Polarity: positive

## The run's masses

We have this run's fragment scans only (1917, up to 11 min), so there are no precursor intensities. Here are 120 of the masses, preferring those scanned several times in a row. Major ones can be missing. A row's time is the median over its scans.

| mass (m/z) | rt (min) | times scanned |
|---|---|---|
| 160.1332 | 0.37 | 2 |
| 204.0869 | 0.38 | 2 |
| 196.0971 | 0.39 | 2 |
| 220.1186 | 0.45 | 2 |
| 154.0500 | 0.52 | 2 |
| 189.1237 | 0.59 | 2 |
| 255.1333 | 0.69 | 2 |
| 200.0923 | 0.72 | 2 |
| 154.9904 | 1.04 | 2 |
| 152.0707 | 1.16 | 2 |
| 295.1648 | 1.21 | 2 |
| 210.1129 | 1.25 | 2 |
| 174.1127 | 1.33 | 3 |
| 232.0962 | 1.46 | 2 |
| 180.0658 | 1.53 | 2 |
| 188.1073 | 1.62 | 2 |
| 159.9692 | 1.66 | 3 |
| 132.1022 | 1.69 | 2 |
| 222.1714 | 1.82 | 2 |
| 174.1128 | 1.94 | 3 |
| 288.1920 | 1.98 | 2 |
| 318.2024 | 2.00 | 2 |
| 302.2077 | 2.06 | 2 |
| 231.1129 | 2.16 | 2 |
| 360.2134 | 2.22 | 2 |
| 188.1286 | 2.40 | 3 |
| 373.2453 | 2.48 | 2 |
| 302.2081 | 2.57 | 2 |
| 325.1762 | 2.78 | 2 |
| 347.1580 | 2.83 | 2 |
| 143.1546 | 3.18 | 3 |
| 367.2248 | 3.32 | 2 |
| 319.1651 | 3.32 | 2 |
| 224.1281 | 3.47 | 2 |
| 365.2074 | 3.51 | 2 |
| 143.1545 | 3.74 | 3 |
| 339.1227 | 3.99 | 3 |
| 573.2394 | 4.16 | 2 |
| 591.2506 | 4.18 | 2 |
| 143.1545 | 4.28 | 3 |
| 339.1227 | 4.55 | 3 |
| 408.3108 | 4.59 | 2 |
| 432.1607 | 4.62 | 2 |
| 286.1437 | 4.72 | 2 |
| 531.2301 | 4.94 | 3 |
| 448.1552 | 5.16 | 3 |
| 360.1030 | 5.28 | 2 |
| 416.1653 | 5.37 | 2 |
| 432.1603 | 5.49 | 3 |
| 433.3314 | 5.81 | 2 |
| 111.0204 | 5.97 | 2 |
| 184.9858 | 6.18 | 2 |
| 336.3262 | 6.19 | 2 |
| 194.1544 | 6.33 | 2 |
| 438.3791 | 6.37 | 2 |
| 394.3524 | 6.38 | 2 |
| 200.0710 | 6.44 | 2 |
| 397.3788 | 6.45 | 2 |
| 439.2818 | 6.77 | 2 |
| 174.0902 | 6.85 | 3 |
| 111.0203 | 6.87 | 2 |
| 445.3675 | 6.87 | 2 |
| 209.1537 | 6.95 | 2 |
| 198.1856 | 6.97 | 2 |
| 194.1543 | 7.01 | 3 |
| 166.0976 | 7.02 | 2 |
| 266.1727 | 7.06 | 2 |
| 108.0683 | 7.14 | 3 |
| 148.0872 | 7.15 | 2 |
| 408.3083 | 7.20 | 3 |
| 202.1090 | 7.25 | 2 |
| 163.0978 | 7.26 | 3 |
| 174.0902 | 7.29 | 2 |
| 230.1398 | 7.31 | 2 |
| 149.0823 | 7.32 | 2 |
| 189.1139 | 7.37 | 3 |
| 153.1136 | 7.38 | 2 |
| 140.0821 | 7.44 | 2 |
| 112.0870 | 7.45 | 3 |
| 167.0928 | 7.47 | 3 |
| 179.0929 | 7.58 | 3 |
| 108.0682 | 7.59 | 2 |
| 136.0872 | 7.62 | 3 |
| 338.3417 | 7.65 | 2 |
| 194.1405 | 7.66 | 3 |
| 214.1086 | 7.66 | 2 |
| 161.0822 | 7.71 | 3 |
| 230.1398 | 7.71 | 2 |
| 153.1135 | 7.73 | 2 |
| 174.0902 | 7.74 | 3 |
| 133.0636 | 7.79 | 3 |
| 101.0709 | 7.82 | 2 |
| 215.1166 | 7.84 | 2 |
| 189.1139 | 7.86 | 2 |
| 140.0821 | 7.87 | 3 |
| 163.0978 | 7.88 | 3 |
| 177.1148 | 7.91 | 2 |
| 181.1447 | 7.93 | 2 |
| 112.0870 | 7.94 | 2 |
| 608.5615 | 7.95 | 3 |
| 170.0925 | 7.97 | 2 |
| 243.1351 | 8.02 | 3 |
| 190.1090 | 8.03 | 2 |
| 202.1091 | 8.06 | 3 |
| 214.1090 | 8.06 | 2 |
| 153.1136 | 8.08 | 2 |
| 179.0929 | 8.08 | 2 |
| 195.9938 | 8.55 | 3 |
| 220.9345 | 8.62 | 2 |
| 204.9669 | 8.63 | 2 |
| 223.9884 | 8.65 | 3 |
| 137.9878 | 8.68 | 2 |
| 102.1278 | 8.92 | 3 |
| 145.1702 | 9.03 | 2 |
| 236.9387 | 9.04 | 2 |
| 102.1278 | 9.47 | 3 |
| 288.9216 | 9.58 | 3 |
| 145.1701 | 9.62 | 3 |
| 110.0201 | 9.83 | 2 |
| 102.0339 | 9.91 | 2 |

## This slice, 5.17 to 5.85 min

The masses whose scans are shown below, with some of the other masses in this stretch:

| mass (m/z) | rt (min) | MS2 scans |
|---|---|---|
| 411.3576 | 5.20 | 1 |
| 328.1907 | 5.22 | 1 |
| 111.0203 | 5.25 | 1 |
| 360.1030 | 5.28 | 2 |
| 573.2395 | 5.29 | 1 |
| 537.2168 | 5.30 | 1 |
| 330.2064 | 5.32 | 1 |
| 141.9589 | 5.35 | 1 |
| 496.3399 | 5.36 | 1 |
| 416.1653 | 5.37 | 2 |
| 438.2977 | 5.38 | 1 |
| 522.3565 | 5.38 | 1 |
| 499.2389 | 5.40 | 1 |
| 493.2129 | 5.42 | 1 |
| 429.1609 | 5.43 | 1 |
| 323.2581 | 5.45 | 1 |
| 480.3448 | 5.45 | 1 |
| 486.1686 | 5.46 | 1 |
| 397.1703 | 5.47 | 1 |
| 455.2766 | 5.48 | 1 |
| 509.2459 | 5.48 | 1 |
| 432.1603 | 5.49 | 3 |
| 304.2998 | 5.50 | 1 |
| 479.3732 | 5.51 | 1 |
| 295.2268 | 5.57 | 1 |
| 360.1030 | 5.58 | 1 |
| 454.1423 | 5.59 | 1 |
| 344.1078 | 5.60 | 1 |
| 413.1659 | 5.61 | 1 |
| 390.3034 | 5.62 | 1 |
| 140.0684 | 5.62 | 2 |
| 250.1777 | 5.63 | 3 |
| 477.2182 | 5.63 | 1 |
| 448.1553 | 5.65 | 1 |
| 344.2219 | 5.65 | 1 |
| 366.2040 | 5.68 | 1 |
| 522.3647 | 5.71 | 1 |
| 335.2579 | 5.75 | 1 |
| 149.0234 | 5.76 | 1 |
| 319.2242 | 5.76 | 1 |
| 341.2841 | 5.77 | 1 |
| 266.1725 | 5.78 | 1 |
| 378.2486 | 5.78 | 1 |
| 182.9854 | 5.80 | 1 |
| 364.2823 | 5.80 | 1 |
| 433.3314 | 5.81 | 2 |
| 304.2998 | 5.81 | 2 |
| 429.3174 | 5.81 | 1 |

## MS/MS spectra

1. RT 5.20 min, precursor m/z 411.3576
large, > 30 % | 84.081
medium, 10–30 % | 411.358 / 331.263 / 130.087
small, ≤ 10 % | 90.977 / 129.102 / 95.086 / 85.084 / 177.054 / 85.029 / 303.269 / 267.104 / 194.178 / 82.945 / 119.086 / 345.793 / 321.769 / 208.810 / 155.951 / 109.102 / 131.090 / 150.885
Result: Likely formula C24H46N2O3 ([M+H]+, ion C24H47N2O3+). Confidence 0.90. Likely class: Carboxylic acids and derivatives.
Peak formulas, by exact mass:
411.358 C24H47N2O3+ precursor
303.269 C21H35O+
130.087 C6H12NO2+
129.102 C6H13N2O+
119.086 C9H11+
95.086 C7H11+
85.029 C4H5O2+
84.081 C5H10N+

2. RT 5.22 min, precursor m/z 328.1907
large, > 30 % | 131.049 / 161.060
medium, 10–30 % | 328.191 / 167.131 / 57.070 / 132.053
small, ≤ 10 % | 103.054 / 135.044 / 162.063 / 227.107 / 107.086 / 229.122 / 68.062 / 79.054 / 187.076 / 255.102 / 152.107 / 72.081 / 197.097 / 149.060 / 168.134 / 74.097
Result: Composition C20H26NO3+; not identified further. Confidence 1.00. Likely class: Benzodioxoles.
Peak formulas, by exact mass:
328.191 C20H26NO3+ precursor
255.102 C16H15O3+ (C4H11N lost)
229.122 C15H17O2+ (C5H9NO lost)
227.107 C15H15O2+
187.076 C12H11O2+
161.060 C10H9O2+
135.044 C8H7O2+
131.049 C9H7O+
107.086 C8H11+
103.054 C8H7+
79.054 C6H7+
57.070 C4H9+

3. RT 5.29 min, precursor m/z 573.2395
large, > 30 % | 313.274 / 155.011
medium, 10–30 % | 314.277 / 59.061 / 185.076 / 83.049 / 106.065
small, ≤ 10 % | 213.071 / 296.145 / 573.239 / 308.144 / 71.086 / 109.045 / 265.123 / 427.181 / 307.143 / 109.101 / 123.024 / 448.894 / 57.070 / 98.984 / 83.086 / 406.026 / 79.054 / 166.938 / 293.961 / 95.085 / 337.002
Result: Fragments with one fitting formula: 109.101 C8H13+, 106.065 C7H8N+, 83.049 C5H7O+, 71.086 C5H11+, 59.061 C2H7N2+, 57.070 C4H9+. Formula: undetermined. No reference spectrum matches.

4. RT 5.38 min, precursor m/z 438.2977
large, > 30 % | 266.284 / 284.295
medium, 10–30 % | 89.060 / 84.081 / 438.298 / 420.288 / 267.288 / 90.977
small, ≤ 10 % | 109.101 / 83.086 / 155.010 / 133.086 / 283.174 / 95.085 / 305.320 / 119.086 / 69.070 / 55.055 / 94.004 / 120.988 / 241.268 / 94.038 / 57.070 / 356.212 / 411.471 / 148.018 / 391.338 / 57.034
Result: Tentative: LPE O-16:1 (C21H44NO6P, [M+H]+). Compound class: ether lysophosphatidylethanolamine.
Peak formulas, by exact mass:
438.298 C21H45NO6P+ precursor
284.295 C18H38NO+
266.284 C18H36N+
155.010 C3H8O5P+
109.101 C8H13+
95.085 C7H11+
84.081 C5H10N+
83.086 C6H11+

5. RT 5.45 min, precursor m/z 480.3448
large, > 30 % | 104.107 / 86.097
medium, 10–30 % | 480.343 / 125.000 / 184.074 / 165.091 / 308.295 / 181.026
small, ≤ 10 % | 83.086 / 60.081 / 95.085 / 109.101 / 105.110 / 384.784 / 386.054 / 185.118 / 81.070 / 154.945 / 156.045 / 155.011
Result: Likely formula C24H50NO6P ([M+H]+, ion C24H51NO6P+). Confidence 0.92. Likely class: Glycerophospholipids.
Peak formulas, by exact mass:
480.343 C24H51NO6P+ precursor
308.295 C20H38NO+
185.118 C10H17O3+
184.074 C5H15NO4P+
181.026 C5H10O5P+
165.091 C10H13O2+
125.000 C2H6O4P+
109.101 C8H13+
104.107 C5H14NO+
95.085 C7H11+
86.097 C5H12N+
83.086 C6H11+
81.070 C6H9+
60.081 C3H10N+

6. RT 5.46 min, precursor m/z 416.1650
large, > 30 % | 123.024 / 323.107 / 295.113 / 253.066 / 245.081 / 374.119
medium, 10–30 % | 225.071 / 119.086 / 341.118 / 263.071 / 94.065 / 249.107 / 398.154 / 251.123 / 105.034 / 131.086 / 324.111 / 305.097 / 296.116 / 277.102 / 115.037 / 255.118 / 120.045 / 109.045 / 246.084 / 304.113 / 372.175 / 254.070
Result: Likely formula C26H22FNO3 ([M+H]+, ion C26H23FNO3+). Confidence 0.78.
Peak formulas, by exact mass:
374.119 C23H17FNO3+ (C3H6 lost)
341.118 C23H17O3+ (C3H6FN lost)
305.097 C20H14FO2+
304.113 C20H15FNO+
263.071 C17H11O3+
251.123 C18H16F+
249.107 C18H14F+
131.086 C10H11+
123.024 C7H4FO+
120.045 C7H6NO+
119.086 C9H11+
109.045 C7H6F+
105.034 C7H5O+
94.065 C6H8N+
Candidates for C26H22FNO3 [M+H]+, with the chance of each:
CC(C)C(=O)C(C(=O)Nc1ccccc1)=C(C(=O)c1ccc(F)cc1)c1ccccc1: 0.23
none of these: 0.77

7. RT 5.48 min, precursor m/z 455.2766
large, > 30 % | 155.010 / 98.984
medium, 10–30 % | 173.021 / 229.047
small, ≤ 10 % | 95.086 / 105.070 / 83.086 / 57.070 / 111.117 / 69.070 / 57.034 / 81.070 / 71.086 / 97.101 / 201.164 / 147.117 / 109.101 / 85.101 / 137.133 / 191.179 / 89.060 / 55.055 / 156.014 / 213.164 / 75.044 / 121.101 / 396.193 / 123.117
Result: Composition C21H44O8P+; not identified further. Confidence 0.98. Likely class: Glycerophospholipids.
Peak formulas, by exact mass:
229.047 C6H14O7P+
201.164 C15H21+
173.021 C3H10O6P+
155.010 C3H8O5P+
147.117 C11H15+
137.133 C10H17+
111.117 C8H15+
109.101 C8H13+
105.070 C8H9+
98.984 H4O4P+
97.101 C7H13+
95.086 C7H11+
85.101 C6H13+
83.086 C6H11+
81.070 C6H9+
71.086 C5H11+
69.070 C5H9+
57.070 C4H9+
57.034 C3H5O+

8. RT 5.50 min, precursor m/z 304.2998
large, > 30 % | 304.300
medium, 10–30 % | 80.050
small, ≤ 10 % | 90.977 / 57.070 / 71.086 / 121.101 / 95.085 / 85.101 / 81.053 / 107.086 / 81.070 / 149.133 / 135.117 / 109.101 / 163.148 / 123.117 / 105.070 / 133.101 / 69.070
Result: Cetylpyridinium, CCCCCCCCCCCCCCCC[n+]1ccccc1 or a close isomer (C21H38N, [M]+). Confidence 0.91.
Peak formulas, by exact mass:
304.300 C21H38N+ precursor
121.101 C9H13+
107.086 C8H11+
95.085 C7H11+
85.101 C6H13+
81.070 C6H9+
80.050 C5H6N+
71.086 C5H11+
57.070 C4H9+

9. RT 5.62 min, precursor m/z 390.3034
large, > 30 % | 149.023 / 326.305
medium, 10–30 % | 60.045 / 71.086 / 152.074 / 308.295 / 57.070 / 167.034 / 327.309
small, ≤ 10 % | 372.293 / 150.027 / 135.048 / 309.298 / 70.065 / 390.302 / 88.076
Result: Ranked ion formulas (unconfirmed): C21H44NO3S+ 0.87. Top candidate: [M+H]+ of C21H43NO3S. If C21H44NO3S+: assigned product ions: 372.293 C21H42NO2S+, 326.305 C20H40NO2+, 308.295 C20H38NO+, 152.074 C5H14NO2S+, 71.086 C5H11+, 60.045 C2H6NO+, 57.070 C4H9+. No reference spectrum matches.

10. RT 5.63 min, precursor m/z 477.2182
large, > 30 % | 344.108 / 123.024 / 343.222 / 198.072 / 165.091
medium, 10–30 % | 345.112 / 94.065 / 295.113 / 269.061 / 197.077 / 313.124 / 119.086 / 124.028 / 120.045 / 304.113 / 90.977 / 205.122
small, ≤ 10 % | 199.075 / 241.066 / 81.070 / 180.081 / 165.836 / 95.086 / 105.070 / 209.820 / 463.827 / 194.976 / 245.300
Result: Fragments with one fitting formula: 165.091 C10H13O2+, 119.086 C9H11+, 105.070 C8H9+, 95.086 C7H11+, 94.065 C6H8N+, 81.070 C6H9+. Formula: undetermined. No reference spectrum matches.

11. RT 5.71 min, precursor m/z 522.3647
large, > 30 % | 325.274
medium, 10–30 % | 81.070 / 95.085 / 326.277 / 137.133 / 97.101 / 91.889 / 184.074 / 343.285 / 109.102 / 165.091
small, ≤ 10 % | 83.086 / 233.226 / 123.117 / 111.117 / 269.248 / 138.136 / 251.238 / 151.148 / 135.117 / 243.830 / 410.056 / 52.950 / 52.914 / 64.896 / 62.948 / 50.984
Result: Fragments with one fitting formula: 165.091 C10H13O2+, 151.148 C11H19+, 137.133 C10H17+, 135.117 C10H15+, 123.117 C9H15+, 111.117 C8H15+, 109.102 C8H13+, 97.101 C7H13+, 95.085 C7H11+, 83.086 C6H11+, 81.070 C6H9+. Ranked ion formulas (unconfirmed): C26H52NO9+ 0.21. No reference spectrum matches.

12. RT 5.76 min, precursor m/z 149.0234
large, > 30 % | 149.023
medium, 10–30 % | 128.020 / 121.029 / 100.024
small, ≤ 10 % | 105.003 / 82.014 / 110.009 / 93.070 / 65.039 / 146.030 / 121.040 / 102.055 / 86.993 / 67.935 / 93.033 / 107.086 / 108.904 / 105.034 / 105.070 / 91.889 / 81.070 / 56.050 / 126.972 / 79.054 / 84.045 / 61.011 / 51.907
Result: Composition C8H5O3+; not identified further. This scan alone may not settle the call.

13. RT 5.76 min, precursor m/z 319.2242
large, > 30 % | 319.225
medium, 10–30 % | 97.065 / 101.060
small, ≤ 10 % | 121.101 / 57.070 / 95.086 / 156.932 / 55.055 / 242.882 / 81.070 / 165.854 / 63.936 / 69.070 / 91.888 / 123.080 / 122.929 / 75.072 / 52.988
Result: Likely formula C18H32O3 ([M+Na]+, ion C18H32NaO3+). This scan alone may not settle the call. Confidence 0.72.
Peak formulas, by exact mass:
319.225 C18H32NaO3+ precursor
123.080 C8H11O+
121.101 C9H13+
101.060 C5H9O2+
97.065 C6H9O+
95.086 C7H11+
81.070 C6H9+
69.070 C5H9+
57.070 C4H9+
55.055 C4H7+

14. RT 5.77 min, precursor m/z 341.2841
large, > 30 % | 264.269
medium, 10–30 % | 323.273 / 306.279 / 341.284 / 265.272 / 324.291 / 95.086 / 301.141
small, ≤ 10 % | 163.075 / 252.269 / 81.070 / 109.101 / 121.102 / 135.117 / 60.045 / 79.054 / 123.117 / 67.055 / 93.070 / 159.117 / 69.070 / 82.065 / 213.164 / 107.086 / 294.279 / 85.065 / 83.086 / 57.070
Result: Ion formula probably C24H37O+. This scan alone may not settle the call. Much of the strong signal is not assigned to this ion.

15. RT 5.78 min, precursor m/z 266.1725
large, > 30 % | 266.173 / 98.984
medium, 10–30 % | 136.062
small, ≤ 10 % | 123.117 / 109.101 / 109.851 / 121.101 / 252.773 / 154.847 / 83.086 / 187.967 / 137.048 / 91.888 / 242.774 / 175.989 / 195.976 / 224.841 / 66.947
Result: Composition C13H25NNaO3+; not identified further. This ion alone may not settle the call.

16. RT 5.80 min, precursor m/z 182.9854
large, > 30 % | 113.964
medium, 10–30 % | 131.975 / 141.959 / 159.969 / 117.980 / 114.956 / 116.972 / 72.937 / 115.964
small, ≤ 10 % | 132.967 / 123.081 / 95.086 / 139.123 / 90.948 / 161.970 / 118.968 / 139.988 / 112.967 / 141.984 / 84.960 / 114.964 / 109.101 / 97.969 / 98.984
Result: Likely inorganic or metal-containing ion. Confidence 0.80.

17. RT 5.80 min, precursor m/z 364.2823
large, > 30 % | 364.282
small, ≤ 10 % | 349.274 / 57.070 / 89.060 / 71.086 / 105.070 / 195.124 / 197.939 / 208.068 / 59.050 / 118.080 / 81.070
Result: Composition C20H39NNaO3+; not identified further. Confidence 0.98. Likely class: Sphingolipids. This ion alone may not settle the call.
Peak formulas, by exact mass:
364.282 C20H39NNaO3+ precursor
105.070 C8H9+
81.070 C6H9+
71.086 C5H11+
59.050 C3H7O+
57.070 C4H9+

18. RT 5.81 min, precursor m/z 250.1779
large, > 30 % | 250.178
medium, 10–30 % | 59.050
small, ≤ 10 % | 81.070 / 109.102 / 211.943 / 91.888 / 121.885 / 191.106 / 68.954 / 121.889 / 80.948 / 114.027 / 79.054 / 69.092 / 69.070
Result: Composition C13H25NNaO2+; not identified further. This ion alone may not settle the call.

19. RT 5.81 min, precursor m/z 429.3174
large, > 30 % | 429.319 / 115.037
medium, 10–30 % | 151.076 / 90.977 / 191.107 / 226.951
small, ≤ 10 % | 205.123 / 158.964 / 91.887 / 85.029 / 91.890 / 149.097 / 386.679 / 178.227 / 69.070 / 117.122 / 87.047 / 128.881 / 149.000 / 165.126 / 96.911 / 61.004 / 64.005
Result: Likely formula C22H46O6 ([M+Na]+, ion C22H46NaO6+). This scan alone may not settle the call. Confidence 0.70.
Peak formulas, by exact mass:
429.319 C22H46NaO6+ precursor
165.126 C9H18NaO+
151.076 C9H11O2+
149.097 C10H13O+
115.037 C3H8NaO3+
85.029 C4H5O2+
69.070 C5H9+

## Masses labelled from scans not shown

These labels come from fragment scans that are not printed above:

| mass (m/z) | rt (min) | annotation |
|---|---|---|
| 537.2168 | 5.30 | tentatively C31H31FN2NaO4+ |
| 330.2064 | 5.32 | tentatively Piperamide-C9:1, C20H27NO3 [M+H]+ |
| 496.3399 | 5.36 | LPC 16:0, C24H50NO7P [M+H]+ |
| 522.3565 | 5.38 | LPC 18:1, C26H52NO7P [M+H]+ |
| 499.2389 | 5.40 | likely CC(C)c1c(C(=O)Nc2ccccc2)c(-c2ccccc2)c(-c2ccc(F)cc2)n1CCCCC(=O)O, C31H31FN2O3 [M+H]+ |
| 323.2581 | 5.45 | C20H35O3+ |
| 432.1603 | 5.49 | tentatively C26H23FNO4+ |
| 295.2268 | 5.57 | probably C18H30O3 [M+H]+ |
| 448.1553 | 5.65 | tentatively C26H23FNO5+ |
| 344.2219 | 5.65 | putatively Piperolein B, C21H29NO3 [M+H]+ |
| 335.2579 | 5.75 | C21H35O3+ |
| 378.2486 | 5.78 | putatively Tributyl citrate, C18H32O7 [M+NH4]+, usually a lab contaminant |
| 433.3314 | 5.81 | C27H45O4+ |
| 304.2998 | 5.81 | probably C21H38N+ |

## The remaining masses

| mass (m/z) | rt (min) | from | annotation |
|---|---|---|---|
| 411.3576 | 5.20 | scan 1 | probably C24H46N2O3 [M+H]+ |
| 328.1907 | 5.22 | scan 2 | C20H26NO3+ |
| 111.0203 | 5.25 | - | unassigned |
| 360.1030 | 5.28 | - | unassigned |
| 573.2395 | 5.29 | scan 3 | unassigned |
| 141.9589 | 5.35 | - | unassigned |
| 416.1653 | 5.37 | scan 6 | probably C26H22FNO3 [M+H]+ |
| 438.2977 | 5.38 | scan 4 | tentatively LPE O-16:1 or an isomer, C21H44NO6P [M+H]+ |
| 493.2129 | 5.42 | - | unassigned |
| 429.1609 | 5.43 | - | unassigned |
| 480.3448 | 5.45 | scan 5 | probably C24H50NO6P [M+H]+ |
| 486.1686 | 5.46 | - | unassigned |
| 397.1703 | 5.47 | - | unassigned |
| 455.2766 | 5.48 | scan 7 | C21H44O8P+ |
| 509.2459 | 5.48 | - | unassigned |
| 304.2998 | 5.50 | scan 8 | Cetylpyridinium or an isomer, C21H38N [M]+, usually a lab contaminant |
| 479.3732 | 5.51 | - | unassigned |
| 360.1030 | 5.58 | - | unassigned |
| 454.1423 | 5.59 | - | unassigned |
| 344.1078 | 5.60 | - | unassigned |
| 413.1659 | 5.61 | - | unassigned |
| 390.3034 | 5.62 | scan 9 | unassigned |
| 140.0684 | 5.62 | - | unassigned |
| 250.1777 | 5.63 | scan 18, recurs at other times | probably C13H25NNaO2+ (perhaps background, or a peak's tail) |
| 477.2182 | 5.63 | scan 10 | unassigned |
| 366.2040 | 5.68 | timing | probably [M+Na]+ of the molecule that gives 344.2219 (putatively Piperolein B) |
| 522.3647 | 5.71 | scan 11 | unassigned |
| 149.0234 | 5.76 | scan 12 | probably C8H5O3+ |
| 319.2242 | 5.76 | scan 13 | probably C18H32O3 [M+Na]+ |
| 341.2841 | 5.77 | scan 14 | tentatively C24H37O+ (the spectrum may be mixed) |
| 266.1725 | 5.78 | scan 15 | probably C13H25NNaO3+ |
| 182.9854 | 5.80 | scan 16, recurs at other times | probably an inorganic or metal-containing ion (perhaps background, or a peak's tail) |
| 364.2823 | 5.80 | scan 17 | probably C20H39NNaO3+ |
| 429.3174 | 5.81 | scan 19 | probably C22H46O6 [M+Na]+ |

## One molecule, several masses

- At 5.65 min, 2 masses probably come from one molecule, putatively Piperolein B (C21H29NO3): 344.2219 [M+H]+ and 366.2040 [M+Na]+.